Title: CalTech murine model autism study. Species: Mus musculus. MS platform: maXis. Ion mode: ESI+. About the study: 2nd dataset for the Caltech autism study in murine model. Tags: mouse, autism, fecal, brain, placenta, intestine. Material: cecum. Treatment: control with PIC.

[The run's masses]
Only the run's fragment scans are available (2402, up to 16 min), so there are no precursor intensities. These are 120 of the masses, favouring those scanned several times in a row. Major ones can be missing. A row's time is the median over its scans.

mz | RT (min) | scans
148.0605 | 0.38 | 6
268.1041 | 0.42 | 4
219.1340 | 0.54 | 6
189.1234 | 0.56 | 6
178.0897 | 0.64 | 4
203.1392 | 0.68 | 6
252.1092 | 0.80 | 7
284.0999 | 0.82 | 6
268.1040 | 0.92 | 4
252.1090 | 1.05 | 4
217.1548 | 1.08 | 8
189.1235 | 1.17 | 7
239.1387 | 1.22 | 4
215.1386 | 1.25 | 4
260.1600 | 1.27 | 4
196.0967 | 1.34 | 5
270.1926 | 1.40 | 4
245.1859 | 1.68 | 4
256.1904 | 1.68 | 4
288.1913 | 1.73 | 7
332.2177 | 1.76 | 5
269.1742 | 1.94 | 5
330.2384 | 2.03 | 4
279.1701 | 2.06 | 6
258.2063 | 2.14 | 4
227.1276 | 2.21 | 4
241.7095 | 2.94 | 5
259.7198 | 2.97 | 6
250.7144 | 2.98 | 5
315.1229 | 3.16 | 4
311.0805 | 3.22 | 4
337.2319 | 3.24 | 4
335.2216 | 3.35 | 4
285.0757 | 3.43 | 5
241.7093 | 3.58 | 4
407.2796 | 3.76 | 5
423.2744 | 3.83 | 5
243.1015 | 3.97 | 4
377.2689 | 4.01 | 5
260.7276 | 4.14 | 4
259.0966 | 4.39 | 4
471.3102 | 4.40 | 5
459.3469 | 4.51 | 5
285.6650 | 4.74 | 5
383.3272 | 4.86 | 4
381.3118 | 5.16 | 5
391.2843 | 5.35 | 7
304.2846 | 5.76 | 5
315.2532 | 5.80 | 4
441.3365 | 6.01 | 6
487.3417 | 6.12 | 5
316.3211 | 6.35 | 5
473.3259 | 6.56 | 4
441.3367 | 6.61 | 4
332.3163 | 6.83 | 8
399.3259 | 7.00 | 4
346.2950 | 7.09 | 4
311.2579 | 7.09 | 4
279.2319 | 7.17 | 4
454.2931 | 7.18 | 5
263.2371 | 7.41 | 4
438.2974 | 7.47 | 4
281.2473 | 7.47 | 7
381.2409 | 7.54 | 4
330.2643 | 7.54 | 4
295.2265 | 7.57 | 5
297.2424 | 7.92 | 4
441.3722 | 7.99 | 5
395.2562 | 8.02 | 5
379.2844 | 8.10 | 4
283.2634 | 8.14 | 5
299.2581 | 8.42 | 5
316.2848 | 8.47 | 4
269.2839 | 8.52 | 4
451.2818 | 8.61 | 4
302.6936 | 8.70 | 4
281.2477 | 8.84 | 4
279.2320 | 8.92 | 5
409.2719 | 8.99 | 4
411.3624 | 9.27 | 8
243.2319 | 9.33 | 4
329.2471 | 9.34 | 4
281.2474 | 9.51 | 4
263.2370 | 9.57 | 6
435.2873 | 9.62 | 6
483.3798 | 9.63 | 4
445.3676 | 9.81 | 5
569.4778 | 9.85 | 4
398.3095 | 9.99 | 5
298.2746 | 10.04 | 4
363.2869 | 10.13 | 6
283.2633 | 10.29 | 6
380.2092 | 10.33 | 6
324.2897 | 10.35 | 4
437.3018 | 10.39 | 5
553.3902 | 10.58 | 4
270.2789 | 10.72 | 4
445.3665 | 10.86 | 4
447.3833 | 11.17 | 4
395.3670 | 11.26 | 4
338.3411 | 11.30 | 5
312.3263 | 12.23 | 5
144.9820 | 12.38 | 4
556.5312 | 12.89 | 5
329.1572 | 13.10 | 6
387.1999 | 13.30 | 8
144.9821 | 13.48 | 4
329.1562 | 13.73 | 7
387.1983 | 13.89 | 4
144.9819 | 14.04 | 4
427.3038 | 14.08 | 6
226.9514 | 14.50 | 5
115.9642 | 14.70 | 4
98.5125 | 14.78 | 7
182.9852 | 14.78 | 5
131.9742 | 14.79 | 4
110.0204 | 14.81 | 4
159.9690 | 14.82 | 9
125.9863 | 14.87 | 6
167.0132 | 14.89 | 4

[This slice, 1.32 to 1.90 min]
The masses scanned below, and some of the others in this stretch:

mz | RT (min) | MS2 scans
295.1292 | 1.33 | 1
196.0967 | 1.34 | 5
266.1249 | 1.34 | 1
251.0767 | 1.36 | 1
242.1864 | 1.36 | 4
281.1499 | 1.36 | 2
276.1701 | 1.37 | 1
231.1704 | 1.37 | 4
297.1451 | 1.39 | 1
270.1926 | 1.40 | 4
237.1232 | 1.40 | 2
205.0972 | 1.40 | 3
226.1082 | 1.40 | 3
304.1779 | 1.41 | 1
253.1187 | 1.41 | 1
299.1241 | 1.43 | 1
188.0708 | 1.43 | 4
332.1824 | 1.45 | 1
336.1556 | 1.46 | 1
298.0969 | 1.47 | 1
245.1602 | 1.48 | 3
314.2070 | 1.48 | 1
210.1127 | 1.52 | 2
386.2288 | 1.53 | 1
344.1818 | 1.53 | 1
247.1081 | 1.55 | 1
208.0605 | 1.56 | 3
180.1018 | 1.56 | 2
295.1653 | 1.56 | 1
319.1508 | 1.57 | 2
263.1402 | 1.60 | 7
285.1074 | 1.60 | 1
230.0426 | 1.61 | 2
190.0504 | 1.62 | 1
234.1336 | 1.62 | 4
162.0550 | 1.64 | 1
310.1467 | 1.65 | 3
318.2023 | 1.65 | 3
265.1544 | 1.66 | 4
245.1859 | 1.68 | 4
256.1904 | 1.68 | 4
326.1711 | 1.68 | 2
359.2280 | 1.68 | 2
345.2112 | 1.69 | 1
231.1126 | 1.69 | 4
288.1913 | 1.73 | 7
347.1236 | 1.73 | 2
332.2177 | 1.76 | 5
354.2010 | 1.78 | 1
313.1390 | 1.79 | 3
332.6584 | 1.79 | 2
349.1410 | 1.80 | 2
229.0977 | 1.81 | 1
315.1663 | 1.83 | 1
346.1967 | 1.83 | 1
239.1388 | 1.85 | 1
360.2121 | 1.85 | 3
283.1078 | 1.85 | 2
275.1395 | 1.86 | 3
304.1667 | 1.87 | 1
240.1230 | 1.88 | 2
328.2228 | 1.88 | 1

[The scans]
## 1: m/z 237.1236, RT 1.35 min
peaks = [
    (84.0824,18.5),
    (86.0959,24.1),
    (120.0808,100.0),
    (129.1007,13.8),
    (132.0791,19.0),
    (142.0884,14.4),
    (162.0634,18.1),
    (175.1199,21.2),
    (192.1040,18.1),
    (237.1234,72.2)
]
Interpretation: Likely formula C12H16N2O3 ([M+H]+, ion C12H17N2O3+).
Peak formulas, by exact mass: 86.0959 C5H12N+ | 120.0808 C8H10N+ | 237.1234 precursor

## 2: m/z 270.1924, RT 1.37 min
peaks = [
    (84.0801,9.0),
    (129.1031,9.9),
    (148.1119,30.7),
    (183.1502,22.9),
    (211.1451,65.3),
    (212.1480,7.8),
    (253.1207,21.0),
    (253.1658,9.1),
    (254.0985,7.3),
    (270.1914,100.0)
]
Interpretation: Best ion formula, uncertain: C12H24N5O2+.
Peak formulas, by exact mass: 84.0801 C5H10N+ | 129.1031 C6H13N2O+ | 148.1119 C10H14N+ | 183.1502 C10H19N2O+ (loss of C2H5N3O) | 211.1451 C11H19N2O2+ (loss of CH5N3) | 253.1658 C12H21N4O2+ (loss of NH3) | 270.1914 precursor
Ranked candidates for C12H23N5O2 [M+H]+: cyclo(L-Leu-Arg), CC(C)CC1NC(=O)C(CCCNC(=N)N)NC1=O (0.29) | CCC(C)C1NC(=O)C(CCCNC(=N)N)NC1=O (in silico) (0.03) | not listed (0.68)

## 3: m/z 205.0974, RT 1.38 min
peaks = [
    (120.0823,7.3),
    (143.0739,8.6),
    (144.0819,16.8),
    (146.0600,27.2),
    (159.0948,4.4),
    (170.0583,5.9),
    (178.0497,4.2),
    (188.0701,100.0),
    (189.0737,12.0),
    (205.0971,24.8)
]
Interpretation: [M+H]+ of C11H12N2O2, probably Tryptophan, NC(Cc1c[nH]c2ccccc12)C(=O)O.
Peak formulas, by exact mass: 144.0819 C10H10N+ (loss of CH3NO2) | 146.0600 C9H8NO+ (loss of C2H5NO) | 188.0701 C11H10NO2+ (loss of NH3) | 205.0971 precursor
Ranked candidates for C11H12N2O2 [M+H]+: Tryptophan, NC(Cc1c[nH]c2ccccc12)C(=O)O (0.81) | not listed (0.19)

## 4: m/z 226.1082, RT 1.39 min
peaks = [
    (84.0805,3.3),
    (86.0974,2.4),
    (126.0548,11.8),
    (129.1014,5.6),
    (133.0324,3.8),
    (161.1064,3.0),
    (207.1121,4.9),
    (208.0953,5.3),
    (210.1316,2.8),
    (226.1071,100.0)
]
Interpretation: Best ion formula, uncertain: C11H16NO4+. A better scan would help confirm this.

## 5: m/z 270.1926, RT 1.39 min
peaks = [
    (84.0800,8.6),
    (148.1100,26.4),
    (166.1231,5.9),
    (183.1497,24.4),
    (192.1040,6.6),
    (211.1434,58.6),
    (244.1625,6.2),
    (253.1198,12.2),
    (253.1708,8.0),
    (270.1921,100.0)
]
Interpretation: Best ion formula, uncertain: C12H24N5O2+.
Peak formulas, by exact mass: 84.0800 C5H10N+ | 166.1231 C10H16NO+ | 183.1497 C10H19N2O+ (loss of C2H5N3O) | 211.1434 C11H19N2O2+ (loss of CH5N3) | 270.1921 precursor
Ranked candidates for C12H23N5O2 [M+H]+: cyclo(L-Leu-Arg), CC(C)CC1NC(=O)C(CCCNC(=N)N)NC1=O (0.33) | CCC(C)C1NC(=O)C(CCCNC(=N)N)NC1=O (in silico) (0.03) | not listed (0.64)

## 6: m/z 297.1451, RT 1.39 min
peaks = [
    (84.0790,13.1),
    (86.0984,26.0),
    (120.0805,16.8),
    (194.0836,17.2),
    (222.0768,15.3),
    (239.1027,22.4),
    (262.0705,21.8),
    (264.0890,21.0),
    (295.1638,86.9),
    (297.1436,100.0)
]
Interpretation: Fragments with one fitting formula: 120.0805 C8H10N+.

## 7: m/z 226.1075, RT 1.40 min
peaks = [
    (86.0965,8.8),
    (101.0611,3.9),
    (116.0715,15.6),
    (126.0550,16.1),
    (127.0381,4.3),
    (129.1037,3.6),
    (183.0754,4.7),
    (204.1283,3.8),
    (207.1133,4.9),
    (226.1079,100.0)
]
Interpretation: Best ion formula, uncertain: C11H16NO4+.
Peak formulas, by exact mass: 86.0965 C5H12N+ | 116.0715 C5H10NO2+ | 126.0550 C6H8NO2+ | 127.0381 C6H7O3+ (loss of C5H9NO) | 226.1079 precursor
Ranked candidates for C11H15NO4 [M+H]+: ethyl 3-(3-hydroxy-2-methyl-4-oxo-1-pyridinyl)propanoate, CCOC(=O)CCn1ccc(=O)c(O)c1C (0.13) | not listed (0.87)

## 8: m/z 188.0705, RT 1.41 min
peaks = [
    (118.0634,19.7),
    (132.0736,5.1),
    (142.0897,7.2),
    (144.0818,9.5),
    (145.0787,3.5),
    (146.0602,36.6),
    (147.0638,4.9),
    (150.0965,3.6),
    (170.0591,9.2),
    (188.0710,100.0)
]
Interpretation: Elutes with scan 3, and the two masses fit one molecule, C11H12N2O2, as [M+H]+ there and [M+H-NH3]+ here. That would make the ion C11H10NO2+.
Peak formulas, by exact mass: 144.0818 C10H10N+ (loss of CO2) | 146.0602 C9H8NO+ (loss of C2H2O) | 170.0591 C11H8NO+ (loss of H2O) | 188.0710 precursor

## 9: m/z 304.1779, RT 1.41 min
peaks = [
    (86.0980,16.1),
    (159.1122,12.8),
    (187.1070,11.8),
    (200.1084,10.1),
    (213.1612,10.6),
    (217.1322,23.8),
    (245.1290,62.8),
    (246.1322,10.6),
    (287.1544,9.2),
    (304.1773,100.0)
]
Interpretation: Likely formula C15H21N5O2 ([M+H]+, ion C15H22N5O2+).
Peak formulas, by exact mass: 159.1122 C7H15N2O2+ | 200.1084 C13H14NO+ | 245.1290 C14H17N2O2+ (loss of CH5N3) | 304.1773 precursor
Ranked candidates for C15H21N5O2 [M+H]+: N=C(N)NCCCC1NC(=O)C(Cc2ccccc2)NC1=O (0.43) | not listed (0.57)

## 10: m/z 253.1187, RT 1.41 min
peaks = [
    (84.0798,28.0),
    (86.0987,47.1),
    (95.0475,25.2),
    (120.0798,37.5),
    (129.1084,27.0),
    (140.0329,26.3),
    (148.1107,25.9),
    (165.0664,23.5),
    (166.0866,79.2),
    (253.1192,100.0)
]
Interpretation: Best ion formula, uncertain: C12H17N2O4+.

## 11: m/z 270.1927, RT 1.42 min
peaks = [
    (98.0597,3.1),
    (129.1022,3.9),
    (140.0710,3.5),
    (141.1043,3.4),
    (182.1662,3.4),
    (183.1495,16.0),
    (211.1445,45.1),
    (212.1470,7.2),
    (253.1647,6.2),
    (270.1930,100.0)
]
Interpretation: Tentatively cyclo(L-Leu-Arg), CC(C)CC1NC(=O)C(CCCNC(=N)N)NC1=O or a related isomer (C12H23N5O2, [M+H]+). Likely class: Carboxylic acids and derivatives.
Peak formulas, by exact mass: 98.0597 C5H8NO+ | 129.1022 C6H13N2O+ | 140.0710 C7H10NO2+ | 182.1662 C10H20N3+ (loss of C2H4N2O2) | 183.1495 C10H19N2O+ (loss of C2H5N3O) | 211.1445 C11H19N2O2+ (loss of CH5N3) | 253.1647 C12H21N4O2+ (loss of NH3) | 270.1930 precursor
Ranked candidates for C12H23N5O2 [M+H]+: cyclo(L-Leu-Arg), CC(C)CC1NC(=O)C(CCCNC(=N)N)NC1=O (0.36) | CCC(C)C1NC(=O)C(CCCNC(=N)N)NC1=O (in silico) (0.08) | not listed (0.56)

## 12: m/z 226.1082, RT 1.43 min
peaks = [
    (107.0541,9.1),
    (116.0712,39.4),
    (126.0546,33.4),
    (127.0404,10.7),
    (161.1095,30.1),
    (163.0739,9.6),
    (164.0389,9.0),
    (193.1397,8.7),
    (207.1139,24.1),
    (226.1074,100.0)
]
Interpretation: Best ion formula, uncertain: C11H16NO4+. A better scan would help confirm this.

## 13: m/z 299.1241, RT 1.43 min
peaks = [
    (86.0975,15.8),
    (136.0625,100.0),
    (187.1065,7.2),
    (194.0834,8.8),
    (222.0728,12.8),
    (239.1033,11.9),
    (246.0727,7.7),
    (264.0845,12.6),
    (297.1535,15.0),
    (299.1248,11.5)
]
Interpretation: Losses from the precursor: C2H4O2 to 239.1033. Formula candidates: C13H19N2O6+ 0.72. Top candidate: [M+H]+ of C13H18N2O6. Under C13H19N2O6+: peaks explained: 264.0845 C13H14NO5+, 239.1033 C11H15N2O4+, 187.1065 C8H15N2O3+, 86.0975 C5H12N+.

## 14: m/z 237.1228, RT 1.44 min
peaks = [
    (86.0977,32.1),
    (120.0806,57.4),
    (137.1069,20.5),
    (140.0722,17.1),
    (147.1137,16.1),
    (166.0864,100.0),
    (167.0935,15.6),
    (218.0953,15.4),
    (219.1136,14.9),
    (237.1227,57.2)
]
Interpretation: Likely formula C12H16N2O3 ([M+H]+, ion C12H17N2O3+).
Peak formulas, by exact mass: 86.0977 C5H12N+ | 120.0806 C8H10N+ | 137.1069 C8H13N2+ | 166.0864 C9H12NO2+ (loss of C3H5NO) | 219.1136 C12H15N2O2+ (loss of H2O) | 237.1227 precursor
Ranked candidates for C12H16N2O3 [M+H]+: Ala-phe, CC(N)C(=O)NC(Cc1ccccc1)C(=O)O (0.18) | beta-Ala-Phe, NCCC(=O)NC(Cc1ccccc1)C(=O)O (0.07) | not listed (0.75)

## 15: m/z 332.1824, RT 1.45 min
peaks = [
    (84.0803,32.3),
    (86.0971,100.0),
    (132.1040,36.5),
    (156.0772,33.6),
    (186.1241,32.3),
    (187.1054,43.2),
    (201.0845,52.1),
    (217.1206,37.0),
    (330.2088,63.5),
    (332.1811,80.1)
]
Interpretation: Best ion formula, uncertain: C14H26N3O6+.
Peak formulas, by exact mass: 84.0803 C5H10N+ | 86.0971 C5H12N+ | 156.0772 C6H10N3O2+ | 186.1241 C8H16N3O2+ | 332.1811 precursor

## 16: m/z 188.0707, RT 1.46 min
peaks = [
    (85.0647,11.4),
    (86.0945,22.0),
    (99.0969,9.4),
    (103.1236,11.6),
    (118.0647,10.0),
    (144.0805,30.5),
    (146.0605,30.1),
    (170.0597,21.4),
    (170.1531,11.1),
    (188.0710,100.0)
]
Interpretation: Elutes with scan 3, and the two masses fit one molecule, C11H12N2O2, as [M+H]+ there and [M+H-NH3]+ here. So this ion is probably C11H10NO2+.

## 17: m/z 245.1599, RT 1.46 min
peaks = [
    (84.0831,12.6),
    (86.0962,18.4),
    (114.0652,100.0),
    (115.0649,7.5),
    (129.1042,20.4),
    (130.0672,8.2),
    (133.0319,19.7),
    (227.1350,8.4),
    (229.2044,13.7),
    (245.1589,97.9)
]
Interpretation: Best ion formula, uncertain: C10H21N4O3+. A better scan would help confirm this.
Peak formulas, by exact mass: 86.0962 C5H12N+ | 114.0652 C4H8N3O+ | 245.1589 precursor

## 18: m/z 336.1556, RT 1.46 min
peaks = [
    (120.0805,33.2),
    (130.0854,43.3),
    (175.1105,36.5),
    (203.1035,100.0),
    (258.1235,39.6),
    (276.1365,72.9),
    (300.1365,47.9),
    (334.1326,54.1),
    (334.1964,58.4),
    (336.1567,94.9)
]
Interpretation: Losses from the precursor: 2 H2O to 300.1365, C2H4O2 to 276.1365. Fragments with one fitting formula: 120.0805 C8H10N+.

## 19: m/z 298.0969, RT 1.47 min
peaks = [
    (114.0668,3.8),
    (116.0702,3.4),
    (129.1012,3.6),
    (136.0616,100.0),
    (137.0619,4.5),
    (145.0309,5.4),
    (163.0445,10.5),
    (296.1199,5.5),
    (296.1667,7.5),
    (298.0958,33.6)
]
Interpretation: [M+H]+ of C11H15N5O3S; best candidate, uncertain: 5'-methylthioadenosine, CSCC1OC(n2cnc3c(N)ncnc32)C(O)C1O.
Peak formulas, by exact mass: 136.0616 C5H6N5+ | 145.0309 C6H9O2S+ | 298.0958 precursor
Ranked candidates for C11H15N5O3S [M+H]+: 5'-methylthioadenosine, CSCC1OC(n2cnc3c(N)ncnc32)C(O)C1O (0.52) | not listed (0.48)

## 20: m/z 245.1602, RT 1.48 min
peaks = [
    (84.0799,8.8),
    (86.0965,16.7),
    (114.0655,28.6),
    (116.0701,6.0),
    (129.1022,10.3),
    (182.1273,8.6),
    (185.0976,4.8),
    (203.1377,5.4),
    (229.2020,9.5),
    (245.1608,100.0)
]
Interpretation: Best ion formula, uncertain: C10H21N4O3+.
Peak formulas, by exact mass: 84.0799 C5H10N+ | 86.0965 C5H12N+ | 114.0655 C4H8N3O+ | 129.1022 C6H13N2O+ | 182.1273 C9H16N3O+ (loss of CH5NO2) | 203.1377 C9H19N2O3+ (loss of CH2N2) | 245.1608 precursor

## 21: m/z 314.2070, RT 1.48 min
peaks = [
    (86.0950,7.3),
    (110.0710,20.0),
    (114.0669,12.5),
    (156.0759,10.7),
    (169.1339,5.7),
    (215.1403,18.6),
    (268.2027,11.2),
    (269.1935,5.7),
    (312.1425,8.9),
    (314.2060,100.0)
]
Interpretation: Best ion formula, uncertain: C15H28N3O4+.

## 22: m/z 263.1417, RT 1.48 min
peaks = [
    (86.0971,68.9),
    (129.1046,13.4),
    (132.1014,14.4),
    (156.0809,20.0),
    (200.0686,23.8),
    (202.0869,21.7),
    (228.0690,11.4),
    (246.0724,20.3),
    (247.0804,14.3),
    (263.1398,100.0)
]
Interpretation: Fragments with one fitting formula: 86.0971 C5H12N+.

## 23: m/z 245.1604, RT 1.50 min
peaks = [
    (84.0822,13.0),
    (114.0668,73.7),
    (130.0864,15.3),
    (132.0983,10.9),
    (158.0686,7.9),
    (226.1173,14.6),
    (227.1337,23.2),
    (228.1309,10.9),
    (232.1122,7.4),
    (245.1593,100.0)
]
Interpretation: Best ion formula, uncertain: C10H21N4O3+. Likely class: Carboxylic acids and derivatives.
Peak formulas, by exact mass: 114.0668 C4H8N3O+ | 130.0864 C6H12NO2+ | 245.1593 precursor

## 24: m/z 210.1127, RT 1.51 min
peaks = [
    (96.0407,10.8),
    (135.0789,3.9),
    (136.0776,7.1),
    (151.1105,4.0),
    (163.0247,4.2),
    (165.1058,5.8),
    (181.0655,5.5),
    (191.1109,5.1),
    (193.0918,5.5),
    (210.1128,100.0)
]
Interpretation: Likely formula C11H15NO3 ([M+H]+, ion C11H16NO3+).

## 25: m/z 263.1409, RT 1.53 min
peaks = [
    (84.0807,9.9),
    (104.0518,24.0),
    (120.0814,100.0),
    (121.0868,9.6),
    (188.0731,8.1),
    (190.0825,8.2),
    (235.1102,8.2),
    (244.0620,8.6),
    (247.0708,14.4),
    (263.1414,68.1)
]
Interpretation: Best ion formula, uncertain: C11H23N2O3S+. This spectrum alone may not be enough to confirm it.
Peak formulas, by exact mass: 84.0807 C5H10N+ | 104.0518 C4H10NS+ | 120.0814 C8H10N+ | 188.0731 C8H14NO2S+ (loss of C3H9NO) | 235.1102 C9H19N2O3S+ (loss of C2H4) | 263.1414 precursor
Ranked candidates for C11H22N2O3S [M+H]+: Leu-met, CSCCC(NC(=O)C(N)CC(C)C)C(=O)O (0.09) | H-Ile-Met-OH, CCC(C)C(N)C(=O)NC(CCSC)C(=O)O (0.03) | not listed (0.88)

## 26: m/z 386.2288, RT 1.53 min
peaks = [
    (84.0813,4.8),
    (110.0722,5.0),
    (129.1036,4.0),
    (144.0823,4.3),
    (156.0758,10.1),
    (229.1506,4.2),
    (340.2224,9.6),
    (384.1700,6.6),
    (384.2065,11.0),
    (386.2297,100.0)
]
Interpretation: Losses from the precursor: CH2O2 to 340.2224. Fragments with one fitting formula: 84.0813 C5H10N+.

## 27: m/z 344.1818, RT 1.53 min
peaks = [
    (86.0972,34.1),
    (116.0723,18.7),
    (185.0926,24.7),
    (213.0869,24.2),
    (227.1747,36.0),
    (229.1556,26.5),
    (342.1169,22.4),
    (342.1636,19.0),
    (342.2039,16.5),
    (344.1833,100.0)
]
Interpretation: Best ion formula, uncertain: C15H26N3O6+.
Peak formulas, by exact mass: 86.0972 C5H12N+ | 185.0926 C8H13N2O3+ | 213.0869 C9H13N2O4+ | 227.1747 C12H23N2O2+ | 229.1556 C11H21N2O3+ | 344.1833 precursor

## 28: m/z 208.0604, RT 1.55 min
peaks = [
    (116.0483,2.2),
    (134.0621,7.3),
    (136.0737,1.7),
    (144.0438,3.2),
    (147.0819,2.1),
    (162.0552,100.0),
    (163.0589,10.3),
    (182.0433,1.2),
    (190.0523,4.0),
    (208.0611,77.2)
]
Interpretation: Likely formula C10H9NO4 ([M+H]+, ion C10H10NO4+).
Peak formulas, by exact mass: 162.0552 C9H8NO2+ (loss of CH2O2) | 208.0611 precursor
Ranked candidates for C10H9NO4 [M+H]+: 2-(7-hydroxy-2-oxo-1,3-dihydroindol-3-yl)acetic acid, O=C(O)CC1C(=O)Nc2c(O)cccc21 (0.14) | 2-(6-hydroxy-2-oxo-1,3-dihydroindol-3-yl)acetic acid, O=C(O)CC1C(=O)Nc2cc(O)ccc21 (0.05) | 2-(5-hydroxy-2-oxo-1,3-dihydroindol-3-yl)acetic acid, O=C(O)CC1C(=O)Nc2ccc(O)cc21 (in silico) (0.03) | not listed (0.78)

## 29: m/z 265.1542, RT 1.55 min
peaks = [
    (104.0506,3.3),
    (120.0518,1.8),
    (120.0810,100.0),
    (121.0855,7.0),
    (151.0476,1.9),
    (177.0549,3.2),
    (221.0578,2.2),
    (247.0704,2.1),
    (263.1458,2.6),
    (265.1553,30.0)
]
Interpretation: Likely Phenylalanylvaline, CC(C)C(NC(=O)C(N)Cc1ccccc1)C(=O)O or a close isomer (C14H20N2O3, [M+H]+).
Peak formulas, by exact mass: 120.0810 C8H10N+ | 265.1553 precursor

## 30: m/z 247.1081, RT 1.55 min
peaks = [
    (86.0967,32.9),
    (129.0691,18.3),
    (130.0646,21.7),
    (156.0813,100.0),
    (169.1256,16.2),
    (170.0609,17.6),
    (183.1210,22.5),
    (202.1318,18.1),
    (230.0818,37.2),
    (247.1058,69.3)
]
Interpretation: The ion is C13H15N2O3+.
Peak formulas, by exact mass: 129.0691 C10H9+ | 130.0646 C9H8N+ | 156.0813 C11H10N+ (loss of C2H5NO3) | 170.0609 C11H8NO+ (loss of C2H7NO2) | 230.0818 C13H12NO3+ (loss of NH3) | 247.1058 precursor

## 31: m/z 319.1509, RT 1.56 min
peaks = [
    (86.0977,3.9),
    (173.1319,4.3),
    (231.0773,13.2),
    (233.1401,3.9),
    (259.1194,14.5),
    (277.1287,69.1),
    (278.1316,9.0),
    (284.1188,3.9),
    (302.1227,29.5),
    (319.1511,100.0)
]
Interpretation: Best ion formula, uncertain: C14H19N6O3+.
Peak formulas, by exact mass: 86.0977 C5H12N+ | 231.0773 C12H11N2O3+ (loss of C2H8N4) | 233.1401 C12H17N4O+ (loss of C2H2N2O2) | 259.1194 C13H15N4O2+ (loss of CH4N2O) | 277.1287 C13H17N4O3+ (loss of CH2N2) | 302.1227 C14H16N5O3+ (loss of NH3) | 319.1511 precursor

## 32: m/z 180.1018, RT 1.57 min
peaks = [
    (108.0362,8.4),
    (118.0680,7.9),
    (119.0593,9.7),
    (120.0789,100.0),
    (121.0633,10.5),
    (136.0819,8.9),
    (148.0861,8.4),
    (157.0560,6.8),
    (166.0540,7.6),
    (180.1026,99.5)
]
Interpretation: The ion is C10H14NO2+.

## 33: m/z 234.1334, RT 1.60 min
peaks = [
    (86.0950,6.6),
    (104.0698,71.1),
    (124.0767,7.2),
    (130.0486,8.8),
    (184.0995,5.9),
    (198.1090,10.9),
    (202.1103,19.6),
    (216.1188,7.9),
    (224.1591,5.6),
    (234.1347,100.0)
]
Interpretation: Likely formula C10H19NO5 ([M+H]+, ion C10H20NO5+).
Peak formulas, by exact mass: 104.0698 C4H10NO2+ | 124.0767 C7H10NO+ | 130.0486 C5H8NO3+ | 234.1347 precursor
Ranked candidates for C10H19NO5 [M+H]+: Methyl pantothenate, COC(=O)CCNC(=O)C(O)C(C)(C)CO (0.14) | Hopantenic acid, CC(C)(CO)C(O)C(=O)NCCCC(=O)O (0.13) | not listed (0.73)

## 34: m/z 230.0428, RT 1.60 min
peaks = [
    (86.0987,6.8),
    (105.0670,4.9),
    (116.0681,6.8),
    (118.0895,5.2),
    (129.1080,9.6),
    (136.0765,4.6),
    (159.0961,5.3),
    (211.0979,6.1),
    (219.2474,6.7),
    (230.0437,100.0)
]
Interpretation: Comes out with scan 28, and together they fit one molecule, C10H9NO4, as [M+H]+ there and [M+Na]+ here. That would make the ion C10H9NNaO4+.

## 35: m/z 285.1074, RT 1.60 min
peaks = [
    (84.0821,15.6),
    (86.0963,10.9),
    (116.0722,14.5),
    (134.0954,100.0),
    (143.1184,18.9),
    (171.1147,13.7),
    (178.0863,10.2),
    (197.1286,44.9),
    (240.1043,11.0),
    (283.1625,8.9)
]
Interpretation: Fragments with one fitting formula: 86.0963 C5H12N+, 84.0821 C5H10N+. Formula candidates: C12H17N2O6+ 0.42.

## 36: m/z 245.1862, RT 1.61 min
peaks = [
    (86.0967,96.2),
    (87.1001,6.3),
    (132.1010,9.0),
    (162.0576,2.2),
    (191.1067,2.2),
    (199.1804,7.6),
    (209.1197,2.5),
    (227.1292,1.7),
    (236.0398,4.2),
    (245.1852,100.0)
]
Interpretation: Likely formula C12H24N2O3 ([M+H]+, ion C12H25N2O3+). A better scan would help confirm this.
Peak formulas, by exact mass: 86.0967 C5H12N+ | 132.1010 C6H14NO2+ | 199.1804 C11H23N2O+ (loss of CH2O2) | 245.1852 precursor
Ranked candidates for C12H24N2O3 [M+H]+: Leucylleucine, CC(C)CC(N)C(=O)NC(CC(C)C)C(=O)O (0.23) | H-Leu-Ile-OH, CCC(C)C(NC(=O)C(N)CC(C)C)C(=O)O (0.06) | H-Ile-Leu-OH, CCC(C)C(N)C(=O)NC(CC(C)C)C(=O)O (0.03) | not listed (0.68)

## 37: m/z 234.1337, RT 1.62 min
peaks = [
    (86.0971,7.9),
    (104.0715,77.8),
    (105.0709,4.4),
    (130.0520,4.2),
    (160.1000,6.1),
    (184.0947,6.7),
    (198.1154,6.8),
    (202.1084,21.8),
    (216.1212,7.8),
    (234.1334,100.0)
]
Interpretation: [M+H]+ of C10H19NO5; best candidate, uncertain: Methyl pantothenate, COC(=O)CCNC(=O)C(O)C(C)(C)CO.
Peak formulas, by exact mass: 86.0971 C5H12N+ | 104.0715 C4H10NO2+ | 105.0709 C8H9+ | 202.1084 C9H16NO4+ (loss of CH4O) | 216.1212 C10H18NO4+ (loss of H2O) | 234.1334 precursor
Ranked candidates for C10H19NO5 [M+H]+: Methyl pantothenate, COC(=O)CCNC(=O)C(O)C(C)(C)CO (0.60) | not listed (0.40)

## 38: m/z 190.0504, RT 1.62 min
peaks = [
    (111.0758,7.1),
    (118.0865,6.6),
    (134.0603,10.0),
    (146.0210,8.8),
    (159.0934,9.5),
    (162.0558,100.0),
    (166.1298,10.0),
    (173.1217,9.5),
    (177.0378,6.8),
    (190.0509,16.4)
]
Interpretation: Elutes with scan 28, and together they fit one molecule, C10H9NO4, as [M+H]+ there and [M+H-H2O]+ here. So this ion is probably C10H8NO3+.
Peak formulas, by exact mass: 134.0603 C8H8NO+ (loss of C2O2) | 162.0558 C9H8NO2+ (loss of CO) | 190.0509 precursor
Ranked candidates for C10H7NO3 [M+H]+: 8-hydroxy-2-quinolinecarboxylic acid, O=C(O)c1ccc2cccc(O)c2n1 (0.14) | Kynurenic acid, O=C(O)c1cc(=O)c2ccccc2[nH]1 (0.08) | not listed (0.78)

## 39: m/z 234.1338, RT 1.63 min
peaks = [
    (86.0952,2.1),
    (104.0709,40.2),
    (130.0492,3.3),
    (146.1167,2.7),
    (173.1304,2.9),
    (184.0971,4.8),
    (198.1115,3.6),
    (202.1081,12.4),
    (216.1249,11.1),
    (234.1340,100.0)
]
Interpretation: [M+H]+ of C10H19NO5; best candidate, uncertain: Methyl pantothenate, COC(=O)CCNC(=O)C(O)C(C)(C)CO.
Peak formulas, by exact mass: 86.0952 C5H12N+ | 104.0709 C4H10NO2+ | 130.0492 C5H8NO3+ | 146.1167 C7H16NO2+ (loss of C3H4O3) | 184.0971 C9H14NO3+ | 198.1115 C10H16NO3+ (loss of 2 H2O) | 202.1081 C9H16NO4+ (loss of CH4O) | 234.1340 precursor
Ranked candidates for C10H19NO5 [M+H]+: Methyl pantothenate, COC(=O)CCNC(=O)C(O)C(C)(C)CO (0.60) | not listed (0.40)

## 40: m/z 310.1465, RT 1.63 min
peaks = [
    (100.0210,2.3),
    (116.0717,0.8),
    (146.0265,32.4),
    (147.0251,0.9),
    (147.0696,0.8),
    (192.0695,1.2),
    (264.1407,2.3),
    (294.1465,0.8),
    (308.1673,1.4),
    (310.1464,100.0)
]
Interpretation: Likely formula C16H23NO3S ([M+H]+, ion C16H24NO3S+).
Peak formulas, by exact mass: 100.0210 C4H6NS+ | 146.0265 C5H8NO2S+ | 264.1407 C15H22NOS+ (loss of CH2O2) | 310.1464 precursor
Ranked candidates for C16H23NO3S [M+H]+: CCC(C)(C)c1ccc(OCC2NC(C(=O)O)CS2)cc1 (0.15) | Cc1ccc(C(C)(C)C)c(OCC2NC(C(=O)O)CS2)c1 (0.04) | not listed (0.81)

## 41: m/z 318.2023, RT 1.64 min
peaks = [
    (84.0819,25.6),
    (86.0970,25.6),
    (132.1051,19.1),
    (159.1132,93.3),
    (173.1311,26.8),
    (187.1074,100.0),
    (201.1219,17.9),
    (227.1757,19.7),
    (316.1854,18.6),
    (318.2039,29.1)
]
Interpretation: Likely formula C14H27N3O5 ([M+H]+, ion C14H28N3O5+). A better scan would help confirm this.
Peak formulas, by exact mass: 84.0819 C5H10N+ | 86.0970 C5H12N+ | 159.1132 C7H15N2O2+ | 173.1311 C13H17+ | 187.1074 C8H15N2O3+ | 201.1219 C9H17N2O3+ | 227.1757 C12H23N2O2+ (loss of C2H5NO3) | 318.2039 precursor

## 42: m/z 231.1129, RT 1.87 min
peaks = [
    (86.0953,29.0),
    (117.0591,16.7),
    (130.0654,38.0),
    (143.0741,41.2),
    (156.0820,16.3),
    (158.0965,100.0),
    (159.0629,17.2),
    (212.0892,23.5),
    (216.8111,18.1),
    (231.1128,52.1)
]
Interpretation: Likely formula C13H14N2O2 ([M+H]+, ion C13H15N2O2+).

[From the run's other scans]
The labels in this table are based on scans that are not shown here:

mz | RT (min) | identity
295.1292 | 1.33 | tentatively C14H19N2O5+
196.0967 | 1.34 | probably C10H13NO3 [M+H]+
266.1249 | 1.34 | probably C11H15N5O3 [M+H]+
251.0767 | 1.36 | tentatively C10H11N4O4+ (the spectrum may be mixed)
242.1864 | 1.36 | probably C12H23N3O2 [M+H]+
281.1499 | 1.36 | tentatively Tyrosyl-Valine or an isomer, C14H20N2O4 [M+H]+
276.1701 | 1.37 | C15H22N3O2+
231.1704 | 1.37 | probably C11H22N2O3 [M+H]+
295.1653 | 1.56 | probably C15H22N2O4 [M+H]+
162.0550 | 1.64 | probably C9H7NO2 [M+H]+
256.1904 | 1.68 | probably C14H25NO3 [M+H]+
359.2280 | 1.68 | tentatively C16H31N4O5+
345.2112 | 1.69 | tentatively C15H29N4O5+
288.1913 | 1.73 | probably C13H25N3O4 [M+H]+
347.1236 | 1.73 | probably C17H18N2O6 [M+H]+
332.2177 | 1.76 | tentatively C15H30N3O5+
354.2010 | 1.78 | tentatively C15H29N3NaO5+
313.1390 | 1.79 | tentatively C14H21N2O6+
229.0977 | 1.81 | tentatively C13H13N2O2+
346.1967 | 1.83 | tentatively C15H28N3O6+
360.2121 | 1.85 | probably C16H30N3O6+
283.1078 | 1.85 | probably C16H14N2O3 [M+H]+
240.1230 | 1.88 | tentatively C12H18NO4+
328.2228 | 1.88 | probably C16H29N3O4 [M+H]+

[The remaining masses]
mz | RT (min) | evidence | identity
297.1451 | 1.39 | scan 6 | unassigned
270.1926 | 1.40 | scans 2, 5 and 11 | tentatively cyclo(L-Leu-Arg) or an isomer, C12H23N5O2 [M+H]+
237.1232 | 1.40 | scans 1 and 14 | probably C12H16N2O3 [M+H]+
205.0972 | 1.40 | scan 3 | likely Tryptophan, C11H12N2O2 [M+H]+
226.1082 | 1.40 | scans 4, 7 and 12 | tentatively C11H16NO4+
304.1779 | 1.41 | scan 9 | probably C15H21N5O2 [M+H]+
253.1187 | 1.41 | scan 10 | tentatively C12H17N2O4+
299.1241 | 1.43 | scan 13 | unassigned
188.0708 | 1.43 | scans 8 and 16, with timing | probably [M+H-NH3]+ of the molecule that gives 205.0972 (likely Tryptophan)
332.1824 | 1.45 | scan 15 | tentatively C14H26N3O6+
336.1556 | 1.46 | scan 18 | unassigned
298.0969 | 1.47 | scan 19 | tentatively 5'-methylthioadenosine, C11H15N5O3S [M+H]+
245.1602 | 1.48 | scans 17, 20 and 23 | tentatively C10H21N4O3+
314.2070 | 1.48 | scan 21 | tentatively C15H28N3O4+
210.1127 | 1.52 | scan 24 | probably C11H15NO3 [M+H]+
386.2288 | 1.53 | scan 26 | unassigned
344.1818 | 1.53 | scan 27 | tentatively C15H26N3O6+
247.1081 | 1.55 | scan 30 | C13H15N2O3+
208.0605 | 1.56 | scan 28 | probably C10H9NO4 [M+H]+
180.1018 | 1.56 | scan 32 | probably C10H14NO2+
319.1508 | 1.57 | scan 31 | tentatively C14H19N6O3+
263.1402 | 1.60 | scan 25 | tentatively C11H23N2O3S+
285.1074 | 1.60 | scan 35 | unassigned
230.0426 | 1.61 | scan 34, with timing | probably [M+Na]+ of the molecule that gives 208.0605 (C10H9NO4)
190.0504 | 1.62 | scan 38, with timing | probably [M+H-H2O]+ of the molecule that gives 208.0605 (C10H9NO4)
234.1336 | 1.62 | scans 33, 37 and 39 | tentatively Methyl pantothenate, C10H19NO5 [M+H]+
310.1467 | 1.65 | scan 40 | probably C16H23NO3S [M+H]+
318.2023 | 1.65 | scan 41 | probably C14H27N3O5 [M+H]+
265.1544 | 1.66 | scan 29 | likely Phenylalanylvaline or an isomer, C14H20N2O3 [M+H]+
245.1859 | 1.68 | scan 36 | probably C12H24N2O3 [M+H]+
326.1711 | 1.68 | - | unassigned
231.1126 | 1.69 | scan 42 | probably C13H14N2O2 [M+H]+
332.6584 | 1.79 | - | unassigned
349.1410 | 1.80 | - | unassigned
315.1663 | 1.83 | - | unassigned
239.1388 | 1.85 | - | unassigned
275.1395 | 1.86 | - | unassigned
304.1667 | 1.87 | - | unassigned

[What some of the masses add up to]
- At 1.40 min, 2 masses probably come from one molecule, likely Tryptophan (C11H12N2O2): 205.0972 [M+H]+ and 188.0708 [M+H-NH3]+.
- At 1.56 min, 3 masses probably come from one molecule, C10H9NO4: 208.0605 [M+H]+, 230.0426 [M+Na]+ and 190.0504 [M+H-H2O]+.